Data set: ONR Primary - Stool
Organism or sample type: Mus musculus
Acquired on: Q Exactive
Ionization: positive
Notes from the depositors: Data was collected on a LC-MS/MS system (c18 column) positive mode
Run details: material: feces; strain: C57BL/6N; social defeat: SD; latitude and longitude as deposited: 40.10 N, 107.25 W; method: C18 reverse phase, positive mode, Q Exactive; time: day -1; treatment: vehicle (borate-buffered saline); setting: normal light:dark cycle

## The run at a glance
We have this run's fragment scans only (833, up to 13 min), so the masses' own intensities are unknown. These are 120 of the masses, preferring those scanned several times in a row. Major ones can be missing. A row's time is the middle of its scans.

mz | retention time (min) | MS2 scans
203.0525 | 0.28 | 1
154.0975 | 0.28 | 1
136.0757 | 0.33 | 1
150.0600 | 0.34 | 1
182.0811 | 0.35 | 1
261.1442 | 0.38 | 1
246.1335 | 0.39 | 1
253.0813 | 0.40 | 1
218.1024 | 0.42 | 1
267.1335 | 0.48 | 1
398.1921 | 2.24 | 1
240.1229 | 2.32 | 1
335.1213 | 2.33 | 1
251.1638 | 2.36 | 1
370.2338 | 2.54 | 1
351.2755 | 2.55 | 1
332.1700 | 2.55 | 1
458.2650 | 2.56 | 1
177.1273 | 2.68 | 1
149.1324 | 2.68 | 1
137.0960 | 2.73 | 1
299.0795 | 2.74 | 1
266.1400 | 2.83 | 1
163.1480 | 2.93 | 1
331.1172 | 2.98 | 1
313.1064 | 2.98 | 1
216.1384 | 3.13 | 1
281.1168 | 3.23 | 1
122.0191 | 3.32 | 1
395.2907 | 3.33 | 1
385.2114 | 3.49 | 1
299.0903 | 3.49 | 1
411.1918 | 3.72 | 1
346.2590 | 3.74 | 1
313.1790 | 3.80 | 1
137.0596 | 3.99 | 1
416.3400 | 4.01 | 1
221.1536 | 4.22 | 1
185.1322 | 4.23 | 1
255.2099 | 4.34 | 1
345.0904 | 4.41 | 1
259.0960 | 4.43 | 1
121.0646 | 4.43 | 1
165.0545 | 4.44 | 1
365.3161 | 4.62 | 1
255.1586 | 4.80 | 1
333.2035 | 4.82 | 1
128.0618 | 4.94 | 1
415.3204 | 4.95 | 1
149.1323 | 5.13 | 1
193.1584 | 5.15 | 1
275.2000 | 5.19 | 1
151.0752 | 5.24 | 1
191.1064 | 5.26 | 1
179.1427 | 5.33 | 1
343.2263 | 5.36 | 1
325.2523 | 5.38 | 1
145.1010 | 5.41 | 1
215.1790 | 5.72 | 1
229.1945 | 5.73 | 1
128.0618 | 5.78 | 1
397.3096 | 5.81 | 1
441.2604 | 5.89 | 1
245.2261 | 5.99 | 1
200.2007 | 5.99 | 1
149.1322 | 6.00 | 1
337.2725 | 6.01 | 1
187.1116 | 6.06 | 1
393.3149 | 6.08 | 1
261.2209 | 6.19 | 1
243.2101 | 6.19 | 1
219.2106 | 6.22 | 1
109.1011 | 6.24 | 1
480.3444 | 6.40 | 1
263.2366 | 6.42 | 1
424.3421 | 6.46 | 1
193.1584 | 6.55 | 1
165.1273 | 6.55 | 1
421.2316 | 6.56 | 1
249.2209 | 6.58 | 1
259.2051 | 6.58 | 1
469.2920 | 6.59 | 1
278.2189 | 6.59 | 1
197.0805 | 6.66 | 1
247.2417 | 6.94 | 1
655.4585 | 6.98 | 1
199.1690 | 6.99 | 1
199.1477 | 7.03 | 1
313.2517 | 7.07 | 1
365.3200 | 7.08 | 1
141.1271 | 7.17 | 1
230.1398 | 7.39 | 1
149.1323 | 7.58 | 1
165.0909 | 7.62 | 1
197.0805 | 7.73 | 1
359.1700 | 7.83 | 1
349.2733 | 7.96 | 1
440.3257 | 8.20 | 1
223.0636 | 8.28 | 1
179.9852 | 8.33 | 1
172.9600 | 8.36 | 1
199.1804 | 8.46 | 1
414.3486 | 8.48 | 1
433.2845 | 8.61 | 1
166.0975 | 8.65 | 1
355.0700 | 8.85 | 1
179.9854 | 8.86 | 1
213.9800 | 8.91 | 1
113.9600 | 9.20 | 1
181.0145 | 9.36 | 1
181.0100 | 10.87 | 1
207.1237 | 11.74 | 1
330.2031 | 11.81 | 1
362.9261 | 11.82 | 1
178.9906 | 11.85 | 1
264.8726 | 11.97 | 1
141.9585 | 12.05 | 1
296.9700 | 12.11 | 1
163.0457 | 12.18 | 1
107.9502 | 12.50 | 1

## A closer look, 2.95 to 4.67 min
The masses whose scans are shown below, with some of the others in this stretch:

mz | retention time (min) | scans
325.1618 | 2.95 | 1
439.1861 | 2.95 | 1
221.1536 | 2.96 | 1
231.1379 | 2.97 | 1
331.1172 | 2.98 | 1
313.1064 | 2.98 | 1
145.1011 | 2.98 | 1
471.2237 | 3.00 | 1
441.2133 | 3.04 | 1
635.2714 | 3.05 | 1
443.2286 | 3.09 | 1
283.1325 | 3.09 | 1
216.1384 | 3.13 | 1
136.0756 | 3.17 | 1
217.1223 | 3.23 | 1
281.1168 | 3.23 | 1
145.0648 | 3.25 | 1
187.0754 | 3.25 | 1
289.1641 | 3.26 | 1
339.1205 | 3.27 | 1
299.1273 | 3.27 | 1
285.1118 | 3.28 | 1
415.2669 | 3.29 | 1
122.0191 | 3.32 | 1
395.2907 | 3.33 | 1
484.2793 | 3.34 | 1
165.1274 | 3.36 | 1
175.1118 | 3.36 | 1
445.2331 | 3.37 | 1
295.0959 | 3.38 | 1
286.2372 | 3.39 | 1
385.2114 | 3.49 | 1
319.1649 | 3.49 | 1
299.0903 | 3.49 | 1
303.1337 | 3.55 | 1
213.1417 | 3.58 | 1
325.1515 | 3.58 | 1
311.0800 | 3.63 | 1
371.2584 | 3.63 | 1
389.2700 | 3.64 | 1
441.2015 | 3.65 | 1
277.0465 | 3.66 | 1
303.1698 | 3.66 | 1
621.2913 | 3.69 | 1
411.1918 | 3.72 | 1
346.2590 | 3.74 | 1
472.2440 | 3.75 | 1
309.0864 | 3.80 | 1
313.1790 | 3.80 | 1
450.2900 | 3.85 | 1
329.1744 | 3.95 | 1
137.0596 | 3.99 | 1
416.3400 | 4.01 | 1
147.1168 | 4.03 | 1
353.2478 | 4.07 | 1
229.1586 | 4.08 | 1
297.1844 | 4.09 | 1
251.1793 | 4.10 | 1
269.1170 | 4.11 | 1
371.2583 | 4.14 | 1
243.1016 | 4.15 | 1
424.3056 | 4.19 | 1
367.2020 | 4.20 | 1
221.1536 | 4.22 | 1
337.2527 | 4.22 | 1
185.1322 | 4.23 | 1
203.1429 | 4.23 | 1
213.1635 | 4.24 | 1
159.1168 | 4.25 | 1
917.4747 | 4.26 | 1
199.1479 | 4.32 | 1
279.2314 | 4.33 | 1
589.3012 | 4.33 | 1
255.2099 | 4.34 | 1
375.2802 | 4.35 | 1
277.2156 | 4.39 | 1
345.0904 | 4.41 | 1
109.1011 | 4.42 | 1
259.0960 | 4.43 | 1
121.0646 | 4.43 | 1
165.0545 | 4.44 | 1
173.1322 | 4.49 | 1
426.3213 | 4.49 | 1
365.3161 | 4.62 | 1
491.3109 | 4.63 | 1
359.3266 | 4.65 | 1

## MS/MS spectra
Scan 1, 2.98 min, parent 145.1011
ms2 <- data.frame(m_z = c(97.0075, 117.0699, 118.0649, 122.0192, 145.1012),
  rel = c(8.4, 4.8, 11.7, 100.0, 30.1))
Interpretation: Ion formula C11H13+; adduct and structure open. This scan alone may not settle the call. Some main peaks are unassigned, so the spectrum may be mixed.

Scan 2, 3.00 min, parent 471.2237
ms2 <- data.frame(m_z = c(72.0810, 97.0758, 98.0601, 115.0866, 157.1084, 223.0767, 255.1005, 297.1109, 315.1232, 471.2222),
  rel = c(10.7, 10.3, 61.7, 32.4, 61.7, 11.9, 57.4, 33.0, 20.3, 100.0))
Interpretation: Fragments with one fitting formula: 157.1084 C6H13N4O+, 115.0866 C5H11N2O+, 98.0601 C5H8NO+, 97.0758 C5H9N2+, 72.0810 C4H10N+. Candidate ion formulas, none certain: C24H31N4O6+ 0.15. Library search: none.

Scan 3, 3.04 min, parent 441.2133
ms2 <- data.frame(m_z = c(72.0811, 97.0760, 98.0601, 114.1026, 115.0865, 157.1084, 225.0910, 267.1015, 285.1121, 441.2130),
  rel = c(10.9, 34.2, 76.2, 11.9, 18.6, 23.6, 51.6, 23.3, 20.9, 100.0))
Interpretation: Likely formula C23H28N4O5 ([M+H]+, ion C23H29N4O5+). Estimated probability 0.76.
Structure candidates for C23H28N4O5 [M+H]+, most likely first:
  13% N=C(N)NCCCCNC(=O)C1c2cc(CCC(=O)O)ccc2OC1c1ccc(O)cc1 (in silico)
  3% N=C(N)NCCCCNC(=O)C1C(c2ccc(O)cc2)C(C(=O)O)C1c1ccc(O)cc1 (in silico)
  84% none of these
Peaks:
  m/z 441.2130 precursor
  m/z 285.1121 C17H17O4+
  m/z 267.1015 C17H15O3+
  m/z 225.0910 C15H13O2+
  m/z 157.1084 C6H13N4O+
  m/z 115.0865 C5H11N2O+
  m/z 114.1026 C5H12N3+
  m/z 98.0601 C5H8NO+
  m/z 97.0760 C5H9N2+
  m/z 72.0811 C4H10N+

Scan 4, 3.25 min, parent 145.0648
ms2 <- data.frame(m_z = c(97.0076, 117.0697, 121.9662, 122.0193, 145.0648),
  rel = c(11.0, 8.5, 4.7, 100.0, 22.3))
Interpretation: Ion formula C10H9O+; adduct and structure open. This scan alone may not settle the call. Some main peaks are unassigned, so the spectrum may be mixed.

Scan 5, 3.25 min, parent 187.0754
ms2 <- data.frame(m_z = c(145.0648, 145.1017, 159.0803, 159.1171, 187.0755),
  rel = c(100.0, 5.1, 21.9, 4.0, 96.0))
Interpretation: Best ion formula, uncertain: C12H11O2+. Estimated probability 0.82.
Peaks:
  m/z 187.0755 precursor
  m/z 159.0803 C11H11O+ loss of CO
  m/z 145.0648 C10H9O+ loss of C2H2O

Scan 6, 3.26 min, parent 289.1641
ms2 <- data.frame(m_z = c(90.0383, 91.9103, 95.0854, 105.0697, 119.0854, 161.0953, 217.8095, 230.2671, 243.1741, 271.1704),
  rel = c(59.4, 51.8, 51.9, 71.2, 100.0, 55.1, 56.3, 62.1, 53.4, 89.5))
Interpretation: Ion formula C14H25O6+; adduct and structure open. Another ion of the same compound would help confirm this.

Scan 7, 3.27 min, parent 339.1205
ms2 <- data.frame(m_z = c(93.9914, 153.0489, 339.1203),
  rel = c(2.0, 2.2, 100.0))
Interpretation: Ion formula C18H20NaO5+; adduct and structure open. Another ion of the same compound would help confirm this.

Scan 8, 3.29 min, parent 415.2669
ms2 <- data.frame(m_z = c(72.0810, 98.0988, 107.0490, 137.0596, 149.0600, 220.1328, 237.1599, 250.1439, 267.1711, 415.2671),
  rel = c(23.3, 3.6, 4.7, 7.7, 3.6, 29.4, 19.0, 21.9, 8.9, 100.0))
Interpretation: Fragments with one fitting formula: 107.0490 C7H7O+, 72.0810 C4H10N+. No confident formula. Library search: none.

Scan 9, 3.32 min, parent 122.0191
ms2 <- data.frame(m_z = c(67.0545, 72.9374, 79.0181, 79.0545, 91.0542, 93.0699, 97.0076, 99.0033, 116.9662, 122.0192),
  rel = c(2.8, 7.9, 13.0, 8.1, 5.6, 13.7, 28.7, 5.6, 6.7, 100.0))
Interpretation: No confident formula. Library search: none.

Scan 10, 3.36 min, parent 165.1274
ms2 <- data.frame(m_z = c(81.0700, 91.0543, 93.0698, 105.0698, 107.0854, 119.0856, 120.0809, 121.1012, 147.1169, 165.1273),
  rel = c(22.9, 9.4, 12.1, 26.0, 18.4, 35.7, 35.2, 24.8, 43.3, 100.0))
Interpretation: Mass differences fit H2O to 147.1169, C2H6O to 119.0856. Fragments with one fitting formula: 147.1169 C11H15+, 121.1012 C9H13+, 120.0809 C8H10N+, 119.0856 C9H11+, 107.0854 C8H11+, 105.0698 C8H9+, 93.0698 C7H9+, 91.0543 C7H7+, 81.0700 C6H9+. No confident formula. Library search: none.

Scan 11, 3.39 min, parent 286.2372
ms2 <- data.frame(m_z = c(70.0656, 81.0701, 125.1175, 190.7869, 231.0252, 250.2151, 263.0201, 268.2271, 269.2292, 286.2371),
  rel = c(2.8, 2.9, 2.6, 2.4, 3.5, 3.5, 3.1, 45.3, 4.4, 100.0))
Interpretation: Best ion formula, uncertain: C16H32NO3+. This scan alone may not settle the call. Estimated probability 0.73.
Peaks:
  m/z 286.2371 precursor
  m/z 268.2271 C16H30NO2+ loss of H2O
  m/z 81.0701 C6H9+
  m/z 70.0656 C4H8N+

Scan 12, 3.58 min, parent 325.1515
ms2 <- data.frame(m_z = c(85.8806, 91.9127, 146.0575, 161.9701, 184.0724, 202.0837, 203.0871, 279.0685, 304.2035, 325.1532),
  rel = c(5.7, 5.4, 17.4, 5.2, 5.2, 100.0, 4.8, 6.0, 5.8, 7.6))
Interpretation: Likely formula C17H22N2O3 ([M+Na]+, ion C17H22N2NaO3+). Estimated probability 0.71.
Peaks:
  m/z 325.1532 precursor
  m/z 202.0837 C10H13NNaO2+
  m/z 146.0575 C7H9NNaO+

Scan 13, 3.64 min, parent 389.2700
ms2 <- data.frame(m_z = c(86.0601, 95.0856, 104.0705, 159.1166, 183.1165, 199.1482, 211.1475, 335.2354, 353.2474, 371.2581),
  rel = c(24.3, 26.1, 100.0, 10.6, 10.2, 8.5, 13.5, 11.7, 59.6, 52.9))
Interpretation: Best ion formula, uncertain: C24H37O4+. Estimated probability 0.87. Class: Steroids and steroid derivatives. This scan alone may not settle the call.
Peaks:
  m/z 371.2581 C24H35O3+ loss of H2O
  m/z 353.2474 C24H33O2+ loss of 2 H2O
  m/z 335.2354 C24H31O+ loss of 3 H2O
  m/z 211.1475 C16H19+
  m/z 199.1482 C15H19+
  m/z 183.1165 C14H15+
  m/z 159.1166 C12H15+
  m/z 95.0856 C7H11+

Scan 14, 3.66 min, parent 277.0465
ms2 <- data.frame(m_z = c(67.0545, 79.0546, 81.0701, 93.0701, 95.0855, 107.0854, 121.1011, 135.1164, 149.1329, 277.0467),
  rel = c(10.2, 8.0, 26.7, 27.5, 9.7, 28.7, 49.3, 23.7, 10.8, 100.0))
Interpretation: Candidate ion formulas, none certain: C10H14O7P+ 0.70. If right, neutral C10H13O7P, [M+H]+. If C10H14O7P+: peaks explained: 121.1011 C9H13+, 107.0854 C8H11+, 95.0855 C7H11+, 93.0701 C7H9+, 81.0701 C6H9+, 79.0546 C6H7+, 67.0545 C5H7+. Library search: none.

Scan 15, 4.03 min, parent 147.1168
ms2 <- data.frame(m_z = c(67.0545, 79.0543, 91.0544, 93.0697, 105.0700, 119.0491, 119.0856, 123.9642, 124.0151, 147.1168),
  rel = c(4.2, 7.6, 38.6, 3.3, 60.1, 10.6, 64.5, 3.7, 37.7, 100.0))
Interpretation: Ion formula C11H15+; adduct and structure open. Estimated probability 1.00.
Peaks:
  m/z 147.1168 precursor
  m/z 119.0856 C9H11+ loss of C2H4
  m/z 105.0700 C8H9+ loss of C3H6
  m/z 93.0697 C7H9+ loss of C4H6
  m/z 91.0544 C7H7+ loss of C4H8
  m/z 79.0543 C6H7+ loss of C5H8
  m/z 67.0545 C5H7+ loss of C6H8

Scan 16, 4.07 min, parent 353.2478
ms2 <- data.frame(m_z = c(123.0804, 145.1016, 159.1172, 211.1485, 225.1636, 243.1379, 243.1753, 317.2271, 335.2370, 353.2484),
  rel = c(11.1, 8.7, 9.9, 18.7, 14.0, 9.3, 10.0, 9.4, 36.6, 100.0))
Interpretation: Ion formula C24H33O2+; adduct and structure open. Estimated probability 1.00. Class: Steroids and steroid derivatives.
Peaks:
  m/z 353.2484 precursor
  m/z 335.2370 C24H31O+ loss of H2O
  m/z 317.2271 C24H29+ loss of 2 H2O
  m/z 243.1753 C17H23O+
  m/z 243.1379 C16H19O2+
  m/z 225.1636 C17H21+
  m/z 211.1485 C16H19+
  m/z 159.1172 C12H15+
  m/z 145.1016 C11H13+
  m/z 123.0804 C8H11O+

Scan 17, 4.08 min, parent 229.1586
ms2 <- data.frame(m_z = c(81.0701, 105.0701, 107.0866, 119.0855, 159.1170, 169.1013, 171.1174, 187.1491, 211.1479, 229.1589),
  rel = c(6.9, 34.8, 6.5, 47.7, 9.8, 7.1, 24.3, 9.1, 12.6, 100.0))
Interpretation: Ion formula C16H21O+; adduct and structure open. Estimated probability 1.00.
Peaks:
  m/z 229.1589 precursor
  m/z 211.1479 C16H19+ loss of H2O
  m/z 171.1174 C13H15+ loss of C3H6O
  m/z 169.1013 C13H13+ loss of C3H8O
  m/z 159.1170 C12H15+ loss of C4H6O
  m/z 119.0855 C9H11+
  m/z 105.0701 C8H9+
  m/z 81.0701 C6H9+

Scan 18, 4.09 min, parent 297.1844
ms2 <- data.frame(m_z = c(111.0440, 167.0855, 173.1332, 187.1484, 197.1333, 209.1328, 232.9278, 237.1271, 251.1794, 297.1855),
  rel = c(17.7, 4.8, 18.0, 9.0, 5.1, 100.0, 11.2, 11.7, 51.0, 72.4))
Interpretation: Ion formula C20H25O2+; adduct and structure open. Estimated probability 1.00.
Peaks:
  m/z 297.1855 precursor
  m/z 251.1794 C19H23+ loss of CH2O2
  m/z 237.1271 C17H17O+ loss of C3H8O
  m/z 209.1328 C16H17+ loss of C4H8O2
  m/z 197.1333 C15H17+
  m/z 187.1484 C14H19+
  m/z 173.1332 C13H17+
  m/z 167.0855 C13H11+
  m/z 111.0440 C6H7O2+

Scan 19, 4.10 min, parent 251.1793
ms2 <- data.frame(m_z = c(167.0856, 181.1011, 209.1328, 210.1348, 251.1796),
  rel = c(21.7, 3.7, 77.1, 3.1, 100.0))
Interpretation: Ion formula C19H23+; adduct and structure open. Estimated probability 0.98.
Peaks:
  m/z 251.1796 precursor
  m/z 209.1328 C16H17+ loss of C3H6
  m/z 181.1011 C14H13+ loss of C5H10
  m/z 167.0856 C13H11+ loss of C6H12

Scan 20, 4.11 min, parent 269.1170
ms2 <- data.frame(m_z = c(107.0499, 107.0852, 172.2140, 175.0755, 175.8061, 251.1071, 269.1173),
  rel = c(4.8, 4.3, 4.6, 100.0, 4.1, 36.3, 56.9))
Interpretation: Ion formula C17H17O3+; adduct and structure open. Estimated probability 1.00.
Structure candidates, most likely first:
  29% Diphenolic acid, CC(CCC(=O)O)(c1ccc(O)cc1)c1ccc(O)cc1 as [M+H-H2O]+
  6% CC(=O)C(=Cc1ccc(O)cc1)Cc1ccc(O)cc1 as [M+H]+
  65% none of these
Peaks:
  m/z 269.1173 precursor
  m/z 251.1071 C17H15O2+ loss of H2O
  m/z 175.0755 C11H11O2+ loss of C6H6O
  m/z 107.0852 C8H11+
  m/z 107.0499 C7H7O+

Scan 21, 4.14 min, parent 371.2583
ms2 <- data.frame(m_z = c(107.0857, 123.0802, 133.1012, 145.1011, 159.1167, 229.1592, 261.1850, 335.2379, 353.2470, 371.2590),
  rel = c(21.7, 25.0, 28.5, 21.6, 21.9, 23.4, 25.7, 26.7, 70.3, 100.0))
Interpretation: Ion formula C24H35O3+; adduct and structure open. Estimated probability 1.00. Class: Steroids and steroid derivatives. Possibly formed in the source.
Peaks:
  m/z 371.2590 precursor
  m/z 353.2470 C24H33O2+ loss of H2O
  m/z 335.2379 C24H31O+ loss of 2 H2O
  m/z 261.1850 C17H25O2+
  m/z 229.1592 C16H21O+
  m/z 159.1167 C12H15+
  m/z 145.1011 C11H13+
  m/z 133.1012 C10H13+
  m/z 123.0802 C8H11O+
  m/z 107.0857 C8H11+

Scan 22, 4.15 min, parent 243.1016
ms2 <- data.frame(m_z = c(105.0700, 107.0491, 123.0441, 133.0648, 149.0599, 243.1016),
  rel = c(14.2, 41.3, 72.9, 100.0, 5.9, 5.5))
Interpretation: Putatively Equol (C15H14O3, [M+H]+): Oc1ccc(C2COc3cc(O)ccc3C2)cc1. Class: Phenylpropanoids and polyketides / Isoflavonoids.
Peaks:
  m/z 243.1016 precursor
  m/z 149.0599 C9H9O2+ loss of C6H6O
  m/z 133.0648 C9H9O+
  m/z 123.0441 C7H7O2+
  m/z 107.0491 C7H7O+ hydroxybenzyl
  m/z 105.0700 C8H9+

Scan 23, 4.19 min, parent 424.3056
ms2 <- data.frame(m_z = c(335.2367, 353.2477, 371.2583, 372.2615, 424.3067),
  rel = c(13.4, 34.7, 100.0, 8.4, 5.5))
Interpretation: [M+NH4]+ of C24H38O5; probably 3-Dehydrocholic acid, CC(CCC(=O)O)C1CCC2C3C(O)CC4CC(=O)CCC4(C)C3CC(O)C12C or a near isomer. Estimated probability 0.88. Class: Steroids and steroid derivatives.
Structure candidates for C24H38O5 [M+NH4]+, most likely first:
  39% 3-Dehydrocholic acid, CC(CCC(=O)O)C1CCC2C3C(O)CC4CC(=O)CCC4(C)C3CC(O)C12C
  61% none of these
Peaks:
  m/z 424.3067 precursor
  m/z 371.2583 C24H35O3+ loss of 2 H2O + NH3
  m/z 353.2477 C24H33O2+
  m/z 335.2367 C24H31O+

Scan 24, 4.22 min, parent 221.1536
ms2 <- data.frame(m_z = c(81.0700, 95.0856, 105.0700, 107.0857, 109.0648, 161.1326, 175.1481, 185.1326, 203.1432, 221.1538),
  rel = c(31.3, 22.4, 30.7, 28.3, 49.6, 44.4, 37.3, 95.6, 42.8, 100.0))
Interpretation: Ion formula C14H21O2+; adduct and structure open. Estimated probability 0.99.
Peaks:
  m/z 221.1538 precursor
  m/z 203.1432 C14H19O+ loss of H2O
  m/z 185.1326 C14H17+ loss of 2 H2O
  m/z 175.1481 C13H19+ loss of CH2O2
  m/z 161.1326 C12H17+ loss of C2H4O2
  m/z 109.0648 C7H9O+
  m/z 107.0857 C8H11+
  m/z 105.0700 C8H9+
  m/z 95.0856 C7H11+
  m/z 81.0700 C6H9+

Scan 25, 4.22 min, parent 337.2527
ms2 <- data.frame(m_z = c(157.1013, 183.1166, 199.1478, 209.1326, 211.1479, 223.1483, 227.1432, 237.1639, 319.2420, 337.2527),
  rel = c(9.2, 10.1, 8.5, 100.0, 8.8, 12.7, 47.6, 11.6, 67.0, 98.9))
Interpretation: Best ion formula, uncertain: C24H33O+. Estimated probability 0.84.
Peaks:
  m/z 337.2527 precursor
  m/z 319.2420 C24H31+ loss of H2O
  m/z 237.1639 C18H21+
  m/z 227.1432 C16H19O+
  m/z 223.1483 C17H19+
  m/z 211.1479 C16H19+
  m/z 209.1326 C16H17+
  m/z 199.1478 C15H19+
  m/z 183.1166 C14H15+
  m/z 157.1013 C12H13+

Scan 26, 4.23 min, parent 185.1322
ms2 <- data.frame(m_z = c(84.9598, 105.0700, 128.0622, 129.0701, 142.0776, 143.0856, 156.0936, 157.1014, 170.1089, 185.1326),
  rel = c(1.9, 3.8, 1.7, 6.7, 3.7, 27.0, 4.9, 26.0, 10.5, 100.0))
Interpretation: Ion formula C14H17+; adduct and structure open. Estimated probability 1.00.
Peaks:
  m/z 185.1326 precursor
  m/z 170.1089 C13H14+•
  m/z 157.1014 C12H13+ loss of C2H4
  m/z 156.0936 C12H12+•
  m/z 143.0856 C11H11+ loss of C3H6
  m/z 142.0776 C11H10+•
  m/z 129.0701 C10H9+ loss of C4H8
  m/z 105.0700 C8H9+ loss of C6H8

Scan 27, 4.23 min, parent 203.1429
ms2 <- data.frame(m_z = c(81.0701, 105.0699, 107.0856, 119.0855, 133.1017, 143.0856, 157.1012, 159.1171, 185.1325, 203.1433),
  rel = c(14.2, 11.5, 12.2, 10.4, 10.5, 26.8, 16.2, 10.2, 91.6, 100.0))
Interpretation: Ion formula C14H19O+; adduct and structure open. Estimated probability 1.00.
Peaks:
  m/z 203.1433 precursor
  m/z 185.1325 C14H17+ loss of H2O
  m/z 159.1171 C12H15+ loss of C2H4O
  m/z 157.1012 C12H13+ loss of C2H6O
  m/z 143.0856 C11H11+ loss of C3H8O
  m/z 133.1017 C10H13+ loss of C4H6O
  m/z 119.0855 C9H11+ loss of C5H8O
  m/z 107.0856 C8H11+ loss of C6H8O
  m/z 105.0699 C8H9+ loss of C6H10O
  m/z 81.0701 C6H9+

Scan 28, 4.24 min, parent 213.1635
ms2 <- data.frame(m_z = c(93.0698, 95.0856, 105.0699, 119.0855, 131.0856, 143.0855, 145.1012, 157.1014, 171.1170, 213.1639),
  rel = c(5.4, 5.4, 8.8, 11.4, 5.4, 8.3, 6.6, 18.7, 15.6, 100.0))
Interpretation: Ion formula C16H21+; adduct and structure open. Estimated probability 1.00.
Peaks:
  m/z 213.1639 precursor
  m/z 171.1170 C13H15+ loss of C3H6
  m/z 157.1014 C12H13+ loss of C4H8
  m/z 145.1012 C11H13+ loss of C5H8
  m/z 143.0855 C11H11+ loss of C5H10
  m/z 131.0856 C10H11+ loss of C6H10
  m/z 119.0855 C9H11+ loss of C7H10
  m/z 105.0699 C8H9+
  m/z 95.0856 C7H11+
  m/z 93.0698 C7H9+

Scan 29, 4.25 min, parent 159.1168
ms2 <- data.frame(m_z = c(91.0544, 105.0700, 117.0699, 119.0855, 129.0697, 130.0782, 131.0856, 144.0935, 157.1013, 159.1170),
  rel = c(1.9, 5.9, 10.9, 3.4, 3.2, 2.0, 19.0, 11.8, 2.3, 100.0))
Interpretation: Ion formula C12H15+; adduct and structure open. Estimated probability 1.00.
Peaks:
  m/z 159.1170 precursor
  m/z 144.0935 C11H12+•
  m/z 131.0856 C10H11+ loss of C2H4
  m/z 130.0782 C10H10+•
  m/z 129.0697 C10H9+ loss of C2H6
  m/z 119.0855 C9H11+ loss of C3H4
  m/z 117.0699 C9H9+ loss of C3H6
  m/z 105.0700 C8H9+ loss of C4H6
  m/z 91.0544 C7H7+ loss of C5H8

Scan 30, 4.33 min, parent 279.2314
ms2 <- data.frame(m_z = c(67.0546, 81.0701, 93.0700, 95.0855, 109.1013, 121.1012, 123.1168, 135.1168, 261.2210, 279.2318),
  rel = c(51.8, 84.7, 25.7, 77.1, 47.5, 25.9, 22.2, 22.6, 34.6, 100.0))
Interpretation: Ion formula C18H31O2+; adduct and structure open. Estimated probability 1.00. Class: Fatty Acyls.
Peaks:
  m/z 279.2318 precursor
  m/z 261.2210 C18H29O+ loss of H2O
  m/z 135.1168 C10H15+
  m/z 123.1168 C9H15+
  m/z 121.1012 C9H13+
  m/z 109.1013 C8H13+
  m/z 95.0855 C7H11+
  m/z 93.0700 C7H9+
  m/z 81.0701 C6H9+
  m/z 67.0546 C5H7+

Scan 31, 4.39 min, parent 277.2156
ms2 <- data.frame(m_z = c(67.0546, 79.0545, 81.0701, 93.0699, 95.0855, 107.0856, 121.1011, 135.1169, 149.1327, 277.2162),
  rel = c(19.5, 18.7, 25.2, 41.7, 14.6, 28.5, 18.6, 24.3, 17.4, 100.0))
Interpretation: Ion formula C18H29O2+; adduct and structure open. Estimated probability 1.00.
Peaks:
  m/z 277.2162 precursor
  m/z 149.1327 C11H17+
  m/z 135.1169 C10H15+
  m/z 121.1011 C9H13+
  m/z 107.0856 C8H11+
  m/z 95.0855 C7H11+
  m/z 93.0699 C7H9+
  m/z 81.0701 C6H9+
  m/z 79.0545 C6H7+
  m/z 67.0546 C5H7+

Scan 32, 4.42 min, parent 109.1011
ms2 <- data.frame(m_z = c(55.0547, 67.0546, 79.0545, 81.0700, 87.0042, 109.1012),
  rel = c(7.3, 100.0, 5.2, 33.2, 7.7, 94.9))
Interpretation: Ion formula C8H13+; adduct and structure open. Estimated probability 1.00.
Peaks:
  m/z 109.1012 precursor
  m/z 81.0700 C6H9+ loss of C2H4
  m/z 79.0545 C6H7+ loss of C2H6
  m/z 67.0546 C5H7+ loss of C3H6
  m/z 55.0547 C4H7+ loss of C4H6

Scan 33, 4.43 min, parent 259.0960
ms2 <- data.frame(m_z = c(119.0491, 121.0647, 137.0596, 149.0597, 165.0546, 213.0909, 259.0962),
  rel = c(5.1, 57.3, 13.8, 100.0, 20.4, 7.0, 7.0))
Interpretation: O-Desmethylangolensin, CC(C(=O)c1ccc(O)cc1O)c1ccc(O)cc1; C15H14O4, [M+H]+. No standard was run. Estimated probability 0.97. Class: Stilbenes.
Structure candidates for C15H14O4 [M+H]+, most likely first:
  97% O-Desmethylangolensin, CC(C(=O)c1ccc(O)cc1O)c1ccc(O)cc1
  3% none of these
Peaks:
  m/z 259.0962 precursor
  m/z 213.0909 C14H13O2+ loss of CH2O2
  m/z 165.0546 C9H9O3+ loss of C6H6O
  m/z 149.0597 C9H9O2+
  m/z 137.0596 C8H9O2+
  m/z 121.0647 C8H9O+
  m/z 119.0491 C8H7O+

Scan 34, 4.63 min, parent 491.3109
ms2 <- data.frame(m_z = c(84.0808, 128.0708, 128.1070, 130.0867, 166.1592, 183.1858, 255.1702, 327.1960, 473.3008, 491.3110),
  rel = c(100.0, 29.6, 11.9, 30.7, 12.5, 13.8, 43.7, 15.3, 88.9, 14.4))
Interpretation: Best ion formula, uncertain: C27H43N2O6+. This scan alone may not settle the call. Estimated probability 0.76.
Peaks:
  m/z 491.3110 precursor
  m/z 473.3008 C27H41N2O5+ loss of H2O
  m/z 327.1960 C21H27O3+
  m/z 255.1702 C13H23N2O3+
  m/z 183.1858 C11H23N2+
  m/z 166.1592 C11H20N+
  m/z 130.0867 C6H12NO2+
  m/z 128.1070 C7H14NO+
  m/z 128.0708 C6H10NO2+
  m/z 84.0808 C5H10N+

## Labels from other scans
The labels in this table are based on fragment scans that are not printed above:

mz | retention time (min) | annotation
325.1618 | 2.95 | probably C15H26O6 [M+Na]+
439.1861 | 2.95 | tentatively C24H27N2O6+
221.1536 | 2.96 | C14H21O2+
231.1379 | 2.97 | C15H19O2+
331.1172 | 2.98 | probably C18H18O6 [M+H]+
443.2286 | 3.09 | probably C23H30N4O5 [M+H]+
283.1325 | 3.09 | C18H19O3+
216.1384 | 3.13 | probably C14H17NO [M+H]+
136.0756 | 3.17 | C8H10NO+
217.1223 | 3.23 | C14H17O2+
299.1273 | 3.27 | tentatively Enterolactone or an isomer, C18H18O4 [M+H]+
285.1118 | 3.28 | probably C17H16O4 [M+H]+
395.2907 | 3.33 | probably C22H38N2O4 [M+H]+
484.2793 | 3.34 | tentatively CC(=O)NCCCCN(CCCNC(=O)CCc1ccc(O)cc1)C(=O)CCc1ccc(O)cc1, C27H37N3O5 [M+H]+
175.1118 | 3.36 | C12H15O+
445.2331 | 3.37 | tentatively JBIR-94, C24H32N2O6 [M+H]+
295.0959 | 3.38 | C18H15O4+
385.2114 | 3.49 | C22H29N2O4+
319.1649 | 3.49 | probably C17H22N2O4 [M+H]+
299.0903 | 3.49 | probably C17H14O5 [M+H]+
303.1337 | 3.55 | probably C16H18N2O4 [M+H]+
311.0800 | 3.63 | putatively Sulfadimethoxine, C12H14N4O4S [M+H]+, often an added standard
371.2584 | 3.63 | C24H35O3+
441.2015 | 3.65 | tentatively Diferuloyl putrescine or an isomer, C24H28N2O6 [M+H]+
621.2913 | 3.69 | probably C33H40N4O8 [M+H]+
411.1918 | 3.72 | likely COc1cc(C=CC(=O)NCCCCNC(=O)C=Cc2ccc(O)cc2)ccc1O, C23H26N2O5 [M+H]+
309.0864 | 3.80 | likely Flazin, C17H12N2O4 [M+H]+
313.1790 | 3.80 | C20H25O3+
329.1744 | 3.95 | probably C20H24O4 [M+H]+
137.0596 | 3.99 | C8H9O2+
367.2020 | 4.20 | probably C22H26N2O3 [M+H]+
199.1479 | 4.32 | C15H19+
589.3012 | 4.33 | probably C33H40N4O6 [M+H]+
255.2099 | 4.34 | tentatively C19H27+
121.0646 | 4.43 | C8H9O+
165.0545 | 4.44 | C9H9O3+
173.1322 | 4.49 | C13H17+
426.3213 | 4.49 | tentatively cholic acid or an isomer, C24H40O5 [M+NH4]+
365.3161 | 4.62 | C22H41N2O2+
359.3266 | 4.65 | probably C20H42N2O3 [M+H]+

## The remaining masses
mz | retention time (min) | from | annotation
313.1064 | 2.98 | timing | probably [M+H-H2O]+ of the molecule that gives 331.1172 (C18H18O6)
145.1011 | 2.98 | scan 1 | probably C11H13+ (the spectrum may be mixed)
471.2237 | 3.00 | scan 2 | unknown
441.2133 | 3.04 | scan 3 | probably C23H28N4O5 [M+H]+
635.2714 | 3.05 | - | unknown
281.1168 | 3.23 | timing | probably [M+H-H2O]+ of the molecule that gives 299.1273 (tentatively Enterolactone or an isomer)
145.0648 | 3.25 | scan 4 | probably C10H9O+ (the spectrum may be mixed)
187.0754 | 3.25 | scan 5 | tentatively C12H11O2+
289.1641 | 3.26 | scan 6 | probably C14H25O6+
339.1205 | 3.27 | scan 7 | probably C18H20NaO5+
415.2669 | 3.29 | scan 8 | unknown
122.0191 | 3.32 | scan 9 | unknown
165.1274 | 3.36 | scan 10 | unknown
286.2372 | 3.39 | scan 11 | tentatively C16H32NO3+
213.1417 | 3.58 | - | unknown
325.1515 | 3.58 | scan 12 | probably C17H22N2O3 [M+Na]+
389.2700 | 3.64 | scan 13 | tentatively C24H37O4+
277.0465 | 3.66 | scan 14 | unknown
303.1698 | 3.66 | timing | probably [M+H]+ of the molecule that gives 325.1515 (C17H22N2O3)
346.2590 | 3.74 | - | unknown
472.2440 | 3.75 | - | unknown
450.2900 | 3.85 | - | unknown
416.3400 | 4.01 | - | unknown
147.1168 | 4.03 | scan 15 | C11H15+
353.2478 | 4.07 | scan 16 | C24H33O2+
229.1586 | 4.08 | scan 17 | C16H21O+
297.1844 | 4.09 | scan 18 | C20H25O2+
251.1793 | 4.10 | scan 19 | C19H23+
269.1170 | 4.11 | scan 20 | C17H17O3+
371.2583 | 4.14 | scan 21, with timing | probably [M+H-2H2O]+ of the molecule that gives 424.3056 (likely 3-Dehydrocholic acid or an isomer)
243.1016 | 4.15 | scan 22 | putatively Equol, C15H14O3 [M+H]+
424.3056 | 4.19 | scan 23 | likely 3-Dehydrocholic acid or an isomer, C24H38O5 [M+NH4]+
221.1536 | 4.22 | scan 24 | C14H21O2+
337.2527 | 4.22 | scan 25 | tentatively C24H33O+
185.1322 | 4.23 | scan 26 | C14H17+
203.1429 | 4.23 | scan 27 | C14H19O+
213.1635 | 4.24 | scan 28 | C16H21+
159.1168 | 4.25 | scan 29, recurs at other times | C12H15+ (perhaps background, or a peak's tail)
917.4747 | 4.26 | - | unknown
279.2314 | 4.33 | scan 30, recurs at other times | C18H31O2+ (perhaps background, or a peak's tail)
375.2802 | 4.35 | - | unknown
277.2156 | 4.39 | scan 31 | C18H29O2+
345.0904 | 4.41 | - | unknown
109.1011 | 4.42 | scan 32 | C8H13+
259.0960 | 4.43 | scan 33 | O-Desmethylangolensin, C15H14O4 [M+H]+
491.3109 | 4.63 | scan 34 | tentatively C27H43N2O6+

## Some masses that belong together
- At 2.98 min, 2 masses probably come from one molecule, C18H18O6: 331.1172 [M+H]+ and 313.1064 [M+H-H2O]+.
- At 3.27 min, 2 masses probably come from one molecule, tentatively Enterolactone or an isomer (C18H18O4): 299.1273 [M+H]+ and 281.1168 [M+H-H2O]+.
- At 3.58 min, 2 masses probably come from one molecule, C17H22N2O3: 325.1515 [M+Na]+ and 303.1698 [M+H]+.
- At 4.19 min, 2 masses probably come from one molecule, likely 3-Dehydrocholic acid or an isomer (C24H38O5): 424.3056 [M+NH4]+ and 371.2583 [M+H-2H2O]+.